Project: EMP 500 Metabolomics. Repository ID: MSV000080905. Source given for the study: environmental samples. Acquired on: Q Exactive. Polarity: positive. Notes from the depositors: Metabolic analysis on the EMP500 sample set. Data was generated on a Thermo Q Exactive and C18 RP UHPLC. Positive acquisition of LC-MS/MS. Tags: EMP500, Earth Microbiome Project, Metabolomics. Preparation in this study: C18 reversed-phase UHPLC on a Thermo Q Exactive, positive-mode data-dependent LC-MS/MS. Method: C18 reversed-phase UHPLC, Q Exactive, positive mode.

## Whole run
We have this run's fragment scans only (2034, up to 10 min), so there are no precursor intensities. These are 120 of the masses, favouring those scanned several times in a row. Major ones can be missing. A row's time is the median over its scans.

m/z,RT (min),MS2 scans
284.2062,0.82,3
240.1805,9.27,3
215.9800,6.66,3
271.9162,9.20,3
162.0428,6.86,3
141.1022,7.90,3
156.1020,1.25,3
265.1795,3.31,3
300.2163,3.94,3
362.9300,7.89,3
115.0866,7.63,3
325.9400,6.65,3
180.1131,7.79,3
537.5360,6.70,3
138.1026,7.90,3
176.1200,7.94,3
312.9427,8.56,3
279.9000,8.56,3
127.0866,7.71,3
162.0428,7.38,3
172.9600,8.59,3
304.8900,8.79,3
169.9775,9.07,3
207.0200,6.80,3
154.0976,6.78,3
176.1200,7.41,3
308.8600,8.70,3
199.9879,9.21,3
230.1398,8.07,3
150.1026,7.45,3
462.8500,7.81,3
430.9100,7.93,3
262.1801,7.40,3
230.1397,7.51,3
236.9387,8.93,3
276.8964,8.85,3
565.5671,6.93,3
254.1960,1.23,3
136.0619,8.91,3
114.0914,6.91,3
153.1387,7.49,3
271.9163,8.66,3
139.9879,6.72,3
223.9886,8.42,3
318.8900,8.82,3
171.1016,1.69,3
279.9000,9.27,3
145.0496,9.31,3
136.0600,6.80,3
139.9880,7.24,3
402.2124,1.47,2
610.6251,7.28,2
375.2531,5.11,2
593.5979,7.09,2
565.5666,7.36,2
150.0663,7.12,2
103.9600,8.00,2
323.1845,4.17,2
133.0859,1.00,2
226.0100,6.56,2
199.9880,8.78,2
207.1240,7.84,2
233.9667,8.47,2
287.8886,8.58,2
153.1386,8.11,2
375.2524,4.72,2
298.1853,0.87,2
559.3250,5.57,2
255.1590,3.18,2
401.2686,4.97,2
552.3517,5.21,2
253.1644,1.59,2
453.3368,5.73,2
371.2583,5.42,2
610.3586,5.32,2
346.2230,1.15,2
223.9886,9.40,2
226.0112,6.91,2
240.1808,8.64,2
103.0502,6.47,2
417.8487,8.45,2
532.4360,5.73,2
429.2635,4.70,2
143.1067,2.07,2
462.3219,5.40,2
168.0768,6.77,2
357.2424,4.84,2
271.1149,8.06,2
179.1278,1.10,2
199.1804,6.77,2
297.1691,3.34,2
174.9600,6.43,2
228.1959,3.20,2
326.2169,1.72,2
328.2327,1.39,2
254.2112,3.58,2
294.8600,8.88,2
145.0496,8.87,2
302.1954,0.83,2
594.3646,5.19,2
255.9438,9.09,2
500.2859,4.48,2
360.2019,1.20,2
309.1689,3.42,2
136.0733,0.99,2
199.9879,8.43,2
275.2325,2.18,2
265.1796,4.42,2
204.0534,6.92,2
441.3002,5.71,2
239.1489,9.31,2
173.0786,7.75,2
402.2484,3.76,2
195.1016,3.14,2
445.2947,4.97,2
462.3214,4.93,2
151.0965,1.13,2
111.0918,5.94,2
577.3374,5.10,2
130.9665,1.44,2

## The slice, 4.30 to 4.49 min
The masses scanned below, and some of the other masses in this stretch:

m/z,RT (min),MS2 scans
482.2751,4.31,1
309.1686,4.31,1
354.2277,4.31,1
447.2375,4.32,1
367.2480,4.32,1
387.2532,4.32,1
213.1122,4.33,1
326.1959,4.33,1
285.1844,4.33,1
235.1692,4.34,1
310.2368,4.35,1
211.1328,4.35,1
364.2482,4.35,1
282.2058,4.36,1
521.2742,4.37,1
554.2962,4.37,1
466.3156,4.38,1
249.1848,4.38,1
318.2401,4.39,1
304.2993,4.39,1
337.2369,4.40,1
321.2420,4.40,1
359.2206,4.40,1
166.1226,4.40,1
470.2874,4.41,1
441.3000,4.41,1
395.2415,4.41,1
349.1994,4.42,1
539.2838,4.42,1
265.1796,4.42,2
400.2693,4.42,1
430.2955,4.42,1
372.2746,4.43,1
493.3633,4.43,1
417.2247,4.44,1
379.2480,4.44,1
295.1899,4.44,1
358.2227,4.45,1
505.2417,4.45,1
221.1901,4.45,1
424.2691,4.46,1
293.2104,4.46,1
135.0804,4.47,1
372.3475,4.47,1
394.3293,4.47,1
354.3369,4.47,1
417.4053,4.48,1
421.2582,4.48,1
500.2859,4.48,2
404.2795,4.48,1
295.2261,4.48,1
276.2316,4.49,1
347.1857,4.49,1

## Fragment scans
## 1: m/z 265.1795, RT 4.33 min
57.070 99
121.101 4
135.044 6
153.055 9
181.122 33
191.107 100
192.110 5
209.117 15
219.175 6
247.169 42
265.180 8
The ion is C16H25O3+. (p = 0.99).
Peak assignments: 265.180 precursor; 247.169 C16H23O2+; 219.175 C15H23O+; 209.117 C12H17O3+; 191.107 C12H15O2+; 181.122 C11H17O2+; 153.055 C8H9O3+; 135.044 C8H7O2+; 121.101 C9H13+; 57.070 C4H9+

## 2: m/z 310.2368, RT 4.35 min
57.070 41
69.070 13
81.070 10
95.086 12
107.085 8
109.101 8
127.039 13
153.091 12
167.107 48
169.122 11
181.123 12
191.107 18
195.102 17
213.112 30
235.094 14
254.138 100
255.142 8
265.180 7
Best ion formula, uncertain: C18H32NO3+. (p = 0.54).
Peak assignments: 265.180 C16H25O3+; 195.102 C11H15O3+; 181.123 C11H17O2+; 169.122 C10H17O2+; 167.107 C10H15O2+; 153.091 C9H13O2+; 127.039 C6H7O3+; 109.101 C8H13+; 107.085 C8H11+; 95.086 C7H11+; 81.070 C6H9+; 69.070 C5H9+; 57.070 C4H9+

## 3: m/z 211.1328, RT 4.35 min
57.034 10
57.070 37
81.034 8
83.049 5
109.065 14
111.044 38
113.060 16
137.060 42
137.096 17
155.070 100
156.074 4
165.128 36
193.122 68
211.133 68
The ion is C12H19O3+. (p = 1.00).
Peak assignments: 211.133 precursor; 193.122 C12H17O2+; 165.128 C11H17O+; 155.070 C8H11O3+; 137.096 C9H13O+; 137.060 C8H9O2+; 113.060 C6H9O2+; 111.044 C6H7O2+; 109.065 C7H9O+; 83.049 C5H7O+; 81.034 C5H5O+; 57.070 C4H9+; 57.034 C3H5O+

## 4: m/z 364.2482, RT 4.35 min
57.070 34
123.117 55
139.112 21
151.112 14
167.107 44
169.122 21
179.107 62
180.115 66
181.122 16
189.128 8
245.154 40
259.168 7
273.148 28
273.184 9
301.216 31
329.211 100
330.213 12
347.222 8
The ion is C21H34NO4+. (p = 1.00).
Peak assignments: 347.222 C21H31O4+; 329.211 C21H29O3+; 301.216 C20H29O2+; 273.184 C18H25O2+; 259.168 C17H23O2+; 245.154 C16H21O2+; 189.128 C13H17O+; 181.122 C11H17O2+; 180.115 C11H16O2+•; 179.107 C11H15O2+; 169.122 C10H17O2+; 167.107 C10H15O2+; 151.112 C10H15O+; 139.112 C9H15O+; 123.117 C9H15+; 57.070 C4H9+

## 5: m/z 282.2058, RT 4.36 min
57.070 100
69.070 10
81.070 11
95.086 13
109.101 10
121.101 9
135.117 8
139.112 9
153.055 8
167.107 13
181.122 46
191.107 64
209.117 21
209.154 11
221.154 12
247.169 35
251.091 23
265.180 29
Best ion formula, uncertain: C16H28NO3+. (p = 0.81).
Peak assignments: 265.180 C16H25O3+; 247.169 C16H23O2+; 221.154 C14H21O2+; 209.154 C13H21O2+; 209.117 C12H17O3+; 181.122 C11H17O2+; 167.107 C10H15O2+; 153.055 C8H9O3+; 139.112 C9H15O+; 135.117 C10H15+; 121.101 C9H13+; 109.101 C8H13+; 95.086 C7H11+; 81.070 C6H9+; 69.070 C5H9+; 57.070 C4H9+

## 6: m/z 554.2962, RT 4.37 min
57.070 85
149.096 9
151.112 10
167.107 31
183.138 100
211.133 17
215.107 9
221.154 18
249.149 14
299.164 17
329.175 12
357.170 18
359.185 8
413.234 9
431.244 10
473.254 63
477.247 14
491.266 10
C28H44NO10+; most likely C28H40O10 as [M+NH4]+. No structure assigned. (p = 0.94).
Peak assignments: 491.266 C27H39O8+; 477.247 C26H37O8+; 473.254 C27H37O7+; 431.244 C25H35O6+; 413.234 C25H33O5+; 359.185 C21H27O5+; 329.175 C20H25O4+; 299.164 C19H23O3+; 249.149 C15H21O3+; 221.154 C14H21O2+; 215.107 C14H15O2+; 211.133 C12H19O3+; 183.138 C11H19O2+; 167.107 C10H15O2+; 151.112 C10H15O+; 149.096 C10H13O+; 57.070 C4H9+

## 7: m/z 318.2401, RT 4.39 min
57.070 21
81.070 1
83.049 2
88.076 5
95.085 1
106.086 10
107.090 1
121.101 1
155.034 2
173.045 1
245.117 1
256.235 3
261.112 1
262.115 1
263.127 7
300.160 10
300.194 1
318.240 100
The ion is C18H33NNaO2+. Another ion of the same compound would help confirm this. (p = 0.95).
Peak assignments: 318.240 precursor; 121.101 C9H13+; 106.086 C4H12NO2+; 95.085 C7H11+; 88.076 C4H10NO+; 83.049 C5H7O+; 81.070 C6H9+; 57.070 C4H9+

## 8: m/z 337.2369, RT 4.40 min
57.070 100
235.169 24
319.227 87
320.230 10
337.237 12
The ion is C20H33O4+. (p = 0.99).
Peak assignments: 337.237 precursor; 319.227 C20H31O3+; 235.169 C15H23O2+; 57.070 C4H9+

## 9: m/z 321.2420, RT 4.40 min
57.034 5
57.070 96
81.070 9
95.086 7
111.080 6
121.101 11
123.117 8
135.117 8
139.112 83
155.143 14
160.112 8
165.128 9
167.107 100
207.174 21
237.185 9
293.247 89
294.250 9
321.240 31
The ion is C20H33O3+. (p = 0.99).
Peak assignments: 321.240 precursor; 293.247 C19H33O2+; 237.185 C15H25O2+; 207.174 C14H23O+; 167.107 C10H15O2+; 165.128 C11H17O+; 155.143 C10H19O+; 139.112 C9H15O+; 135.117 C10H15+; 123.117 C9H15+; 121.101 C9H13+; 111.080 C7H11O+; 95.086 C7H11+; 81.070 C6H9+; 57.070 C4H9+; 57.034 C3H5O+

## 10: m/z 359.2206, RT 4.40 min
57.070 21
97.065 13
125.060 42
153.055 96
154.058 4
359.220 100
C20H32NaO4+; most likely C20H32O4 as [M+Na]+. No structure assigned. Another ion of the same compound would help confirm this. (p = 0.87).
Peak assignments: 359.220 precursor; 153.055 C8H9O3+; 125.060 C7H9O2+; 97.065 C6H9O+; 57.070 C4H9+

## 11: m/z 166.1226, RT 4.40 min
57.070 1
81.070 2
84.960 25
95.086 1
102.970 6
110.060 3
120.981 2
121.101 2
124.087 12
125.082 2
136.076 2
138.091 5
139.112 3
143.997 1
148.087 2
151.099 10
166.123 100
Best ion formula, uncertain: C10H16NO+.

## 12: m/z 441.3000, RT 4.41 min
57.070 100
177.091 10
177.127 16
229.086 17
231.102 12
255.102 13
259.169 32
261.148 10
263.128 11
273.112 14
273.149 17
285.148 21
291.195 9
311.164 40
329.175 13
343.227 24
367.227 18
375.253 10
Best ion formula, uncertain: C28H41O4+. (p = 0.59).
Peak assignments: 375.253 C23H35O4+; 367.227 C24H31O3+; 343.227 C22H31O3+; 329.175 C20H25O4+; 311.164 C20H23O3+; 291.195 C18H27O3+; 285.148 C18H21O3+; 273.149 C17H21O3+; 273.112 C16H17O4+; 263.128 C15H19O4+; 261.148 C16H21O3+; 259.169 C17H23O2+; 255.102 C16H15O3+; 231.102 C14H15O3+; 229.086 C14H13O3+; 177.127 C12H17O+; 177.091 C11H13O2+; 57.070 C4H9+

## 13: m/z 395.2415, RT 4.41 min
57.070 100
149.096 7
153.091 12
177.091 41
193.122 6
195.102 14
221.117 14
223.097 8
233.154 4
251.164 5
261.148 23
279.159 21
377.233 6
Candidate ion formulas, none certain: C22H35O6+, score 0.83. Under C22H35O6+: assigned product ions: 377.233 C22H33O5+, 279.159 C16H23O4+, 261.148 C16H21O3+, 251.164 C15H23O3+, 233.154 C15H21O2+, 223.097 C12H15O4+, 221.117 C13H17O3+, 195.102 C11H15O3+, 193.122 C12H17O2+, 177.091 C11H13O2+, 153.091 C9H13O2+, 149.096 C10H13O+, 57.070 C4H9+. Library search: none.

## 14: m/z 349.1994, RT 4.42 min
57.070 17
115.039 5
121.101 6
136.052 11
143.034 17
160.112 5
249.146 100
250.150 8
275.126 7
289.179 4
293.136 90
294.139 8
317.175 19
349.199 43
Best ion formula, uncertain: C20H29O5+. This scan alone may not settle the call.

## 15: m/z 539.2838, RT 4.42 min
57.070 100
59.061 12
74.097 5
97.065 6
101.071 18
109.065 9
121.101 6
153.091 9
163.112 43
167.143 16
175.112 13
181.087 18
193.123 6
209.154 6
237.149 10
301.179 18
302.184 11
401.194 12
Small ions: 121.101 C9H13+, 101.071 C4H9N2O+, 74.097 C4H12N+, 59.061 C2H7N2+, 57.070 C4H9+. Formula: undetermined. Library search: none.

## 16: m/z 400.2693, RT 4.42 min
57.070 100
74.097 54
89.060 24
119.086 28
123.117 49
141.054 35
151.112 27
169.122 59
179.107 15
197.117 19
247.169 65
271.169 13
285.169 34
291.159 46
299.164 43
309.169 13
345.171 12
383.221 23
Best ion formula, uncertain: C21H38NO6+. (p = 0.73).
Ranked candidates for C21H34O6 [M+NH4]+: CC(C)(C)C(=O)OC(=O)CC(C)(C(=O)OC(=O)C(C)(C)C)C1CCCCC1: 0.13; not listed: 0.87
Peak assignments: 285.169 C15H25O5+; 271.169 C18H23O2+; 197.117 C11H17O3+; 179.107 C11H15O2+; 169.122 C10H17O2+; 151.112 C10H15O+; 141.054 C7H9O3+; 123.117 C9H15+; 119.086 C9H11+; 74.097 C4H12N+; 57.070 C4H9+

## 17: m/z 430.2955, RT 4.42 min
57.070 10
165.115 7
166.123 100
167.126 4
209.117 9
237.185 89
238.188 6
Best ion formula, uncertain: C26H40NO4+. Another ion of the same compound would help confirm this. (p = 0.82).
Peak assignments: 237.185 C15H25O2+; 209.117 C12H17O3+; 166.123 C10H16NO+; 57.070 C4H9+

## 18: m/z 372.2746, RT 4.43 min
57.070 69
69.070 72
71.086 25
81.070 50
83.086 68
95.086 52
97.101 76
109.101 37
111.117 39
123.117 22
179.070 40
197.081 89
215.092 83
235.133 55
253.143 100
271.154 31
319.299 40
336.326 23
C20H38NO5+; most likely C20H34O5 as [M+NH4]+. No structure assigned. (p = 0.86).
Peak assignments: 271.154 C14H23O5+; 215.092 C10H15O5+; 197.081 C10H13O4+; 179.070 C10H11O3+; 123.117 C9H15+; 111.117 C8H15+; 109.101 C8H13+; 97.101 C7H13+; 95.086 C7H11+; 83.086 C6H11+; 81.070 C6H9+; 71.086 C5H11+; 69.070 C5H9+; 57.070 C4H9+

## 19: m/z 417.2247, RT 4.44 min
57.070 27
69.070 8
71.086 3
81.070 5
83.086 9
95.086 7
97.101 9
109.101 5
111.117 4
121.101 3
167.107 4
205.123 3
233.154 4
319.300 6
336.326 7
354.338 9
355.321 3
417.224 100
Best ion formula, uncertain: C22H34NaO6+. Another ion of the same compound would help confirm this. (p = 0.80).
Peak assignments: 417.224 precursor; 233.154 C15H21O2+; 205.123 C13H17O2+; 167.107 C10H15O2+; 121.101 C9H13+; 111.117 C8H15+; 109.101 C8H13+; 97.101 C7H13+; 95.086 C7H11+; 83.086 C6H11+; 81.070 C6H9+; 71.086 C5H11+; 69.070 C5H9+; 57.070 C4H9+

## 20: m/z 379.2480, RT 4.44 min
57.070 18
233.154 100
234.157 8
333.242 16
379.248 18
C22H35O5+; most likely C22H34O5 as [M+H]+. No structure assigned. (p = 0.99). Likely class: Organooxygen compounds.
Peak assignments: 379.248 precursor; 333.242 C21H33O3+; 233.154 C15H21O2+; 57.070 C4H9+

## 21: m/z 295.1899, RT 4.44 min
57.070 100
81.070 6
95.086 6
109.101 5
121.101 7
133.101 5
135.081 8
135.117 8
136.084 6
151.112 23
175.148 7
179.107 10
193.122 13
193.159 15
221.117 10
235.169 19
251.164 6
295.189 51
C17H27O4+; most likely C17H26O4 as [M+H]+. No structure assigned. (p = 0.86).
Peak assignments: 295.189 precursor; 251.164 C15H23O3+; 235.169 C15H23O2+; 221.117 C13H17O3+; 193.159 C13H21O+; 193.122 C12H17O2+; 179.107 C11H15O2+; 175.148 C13H19+; 151.112 C10H15O+; 135.117 C10H15+; 135.081 C9H11O+; 133.101 C10H13+; 121.101 C9H13+; 109.101 C8H13+; 95.086 C7H11+; 81.070 C6H9+; 57.070 C4H9+

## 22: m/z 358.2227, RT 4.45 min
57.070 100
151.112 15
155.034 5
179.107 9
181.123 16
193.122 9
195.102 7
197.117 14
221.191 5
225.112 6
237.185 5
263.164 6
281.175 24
Candidate ion formulas, none certain: C18H32NO6+, score 0.69. Under C18H32NO6+: assigned ions: 281.175 C16H25O4+, 263.164 C16H23O3+, 237.185 C15H25O2+, 225.112 C12H17O4+, 221.191 C15H25O+, 197.117 C11H17O3+, 195.102 C11H15O3+, 193.122 C12H17O2+, 181.123 C11H17O2+, 179.107 C11H15O2+, 155.034 C7H7O4+, 151.112 C10H15O+, 57.070 C4H9+. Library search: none.

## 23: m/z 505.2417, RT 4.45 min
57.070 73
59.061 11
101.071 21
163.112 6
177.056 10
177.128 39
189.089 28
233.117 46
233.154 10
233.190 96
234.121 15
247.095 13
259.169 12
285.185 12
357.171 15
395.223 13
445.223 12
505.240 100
Small ions: 101.071 C4H9N2O+, 59.061 C2H7N2+, 57.070 C4H9+. Formula: undetermined. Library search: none.

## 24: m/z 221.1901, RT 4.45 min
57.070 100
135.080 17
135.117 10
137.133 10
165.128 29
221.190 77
C15H25O+; most likely C15H24O as [M+H]+. No structure assigned. (p = 0.85).
Peak assignments: 221.190 precursor; 165.128 C11H17O+; 137.133 C10H17+; 135.117 C10H15+; 135.080 C9H11O+; 57.070 C4H9+

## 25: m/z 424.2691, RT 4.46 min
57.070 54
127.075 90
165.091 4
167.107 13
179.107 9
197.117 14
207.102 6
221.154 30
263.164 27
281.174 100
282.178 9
C23H38NO6+; most likely C23H34O6 as [M+NH4]+. No structure assigned. (p = 0.87).
Peak assignments: 281.174 C16H25O4+; 263.164 C16H23O3+; 221.154 C14H21O2+; 207.102 C12H15O3+; 197.117 C11H17O3+; 179.107 C11H15O2+; 167.107 C10H15O2+; 165.091 C10H13O2+; 127.075 C7H11O2+; 57.070 C4H9+

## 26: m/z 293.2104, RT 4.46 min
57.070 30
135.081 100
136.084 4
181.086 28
Best ion formula, uncertain: C18H29O3+. (p = 0.70).
Peak assignments: 181.086 C10H13O3+; 135.081 C9H11O+; 57.070 C4H9+

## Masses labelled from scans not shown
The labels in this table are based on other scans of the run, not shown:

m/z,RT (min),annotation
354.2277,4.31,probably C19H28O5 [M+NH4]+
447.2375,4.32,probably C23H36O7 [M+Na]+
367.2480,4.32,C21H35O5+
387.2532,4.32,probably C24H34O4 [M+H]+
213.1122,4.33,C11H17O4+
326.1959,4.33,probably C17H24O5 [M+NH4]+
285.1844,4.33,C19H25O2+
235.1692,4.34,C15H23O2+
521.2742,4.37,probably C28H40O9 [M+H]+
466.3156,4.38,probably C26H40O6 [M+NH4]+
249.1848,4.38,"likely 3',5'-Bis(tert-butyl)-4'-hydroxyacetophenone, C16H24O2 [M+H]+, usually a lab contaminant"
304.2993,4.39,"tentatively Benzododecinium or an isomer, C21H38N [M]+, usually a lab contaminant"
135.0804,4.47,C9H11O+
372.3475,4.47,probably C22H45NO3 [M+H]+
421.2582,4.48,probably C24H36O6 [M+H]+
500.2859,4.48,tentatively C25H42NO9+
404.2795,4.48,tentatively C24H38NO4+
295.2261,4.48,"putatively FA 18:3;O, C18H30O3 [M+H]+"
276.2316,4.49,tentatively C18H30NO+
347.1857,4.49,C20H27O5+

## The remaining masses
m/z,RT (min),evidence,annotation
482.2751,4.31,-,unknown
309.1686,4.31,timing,probably [M+H]+ of the molecule that gives 326.1959 (C17H24O5)
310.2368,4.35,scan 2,tentatively C18H32NO3+
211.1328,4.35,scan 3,C12H19O3+
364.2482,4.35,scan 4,C21H34NO4+
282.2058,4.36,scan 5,tentatively C16H28NO3+
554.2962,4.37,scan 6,probably C28H40O10 [M+NH4]+
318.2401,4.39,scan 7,probably C18H33NNaO2+
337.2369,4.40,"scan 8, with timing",probably [M+H]+ of the molecule that gives 359.2206 (C20H32O4)
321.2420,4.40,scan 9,C20H33O3+
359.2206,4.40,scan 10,probably C20H32O4 [M+Na]+
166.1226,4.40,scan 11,tentatively C10H16NO+
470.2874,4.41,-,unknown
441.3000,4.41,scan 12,tentatively C28H41O4+
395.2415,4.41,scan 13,unknown
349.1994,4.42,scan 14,tentatively C20H29O5+
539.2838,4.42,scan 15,unknown
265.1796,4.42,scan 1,C16H25O3+
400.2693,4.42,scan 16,tentatively C21H38NO6+
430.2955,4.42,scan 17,tentatively C26H40NO4+
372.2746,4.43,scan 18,probably C20H34O5 [M+NH4]+
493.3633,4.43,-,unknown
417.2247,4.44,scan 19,tentatively C22H34NaO6+
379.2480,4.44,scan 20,probably C22H34O5 [M+H]+
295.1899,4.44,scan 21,probably C17H26O4 [M+H]+
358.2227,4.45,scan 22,unknown
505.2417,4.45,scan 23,unknown
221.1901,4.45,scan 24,probably C15H24O [M+H]+
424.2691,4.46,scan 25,probably C23H34O6 [M+NH4]+
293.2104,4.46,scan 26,tentatively C18H29O3+
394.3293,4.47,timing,probably [M+Na]+ of the molecule that gives 372.3475 (C22H45NO3)
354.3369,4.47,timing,probably [M+H-H2O]+ of the molecule that gives 372.3475 (C22H45NO3)
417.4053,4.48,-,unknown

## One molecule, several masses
- At 4.33 min, 2 masses probably come from one molecule, C17H24O5: 326.1959 [M+NH4]+ and 309.1686 [M+H]+.
- At 4.40 min, 2 masses probably come from one molecule, C20H32O4: 359.2206 [M+Na]+ and 337.2369 [M+H]+.
- At 4.47 min, 3 masses probably come from one molecule, C22H45NO3: 372.3475 [M+H]+, 394.3293 [M+Na]+ and 354.3369 [M+H-H2O]+.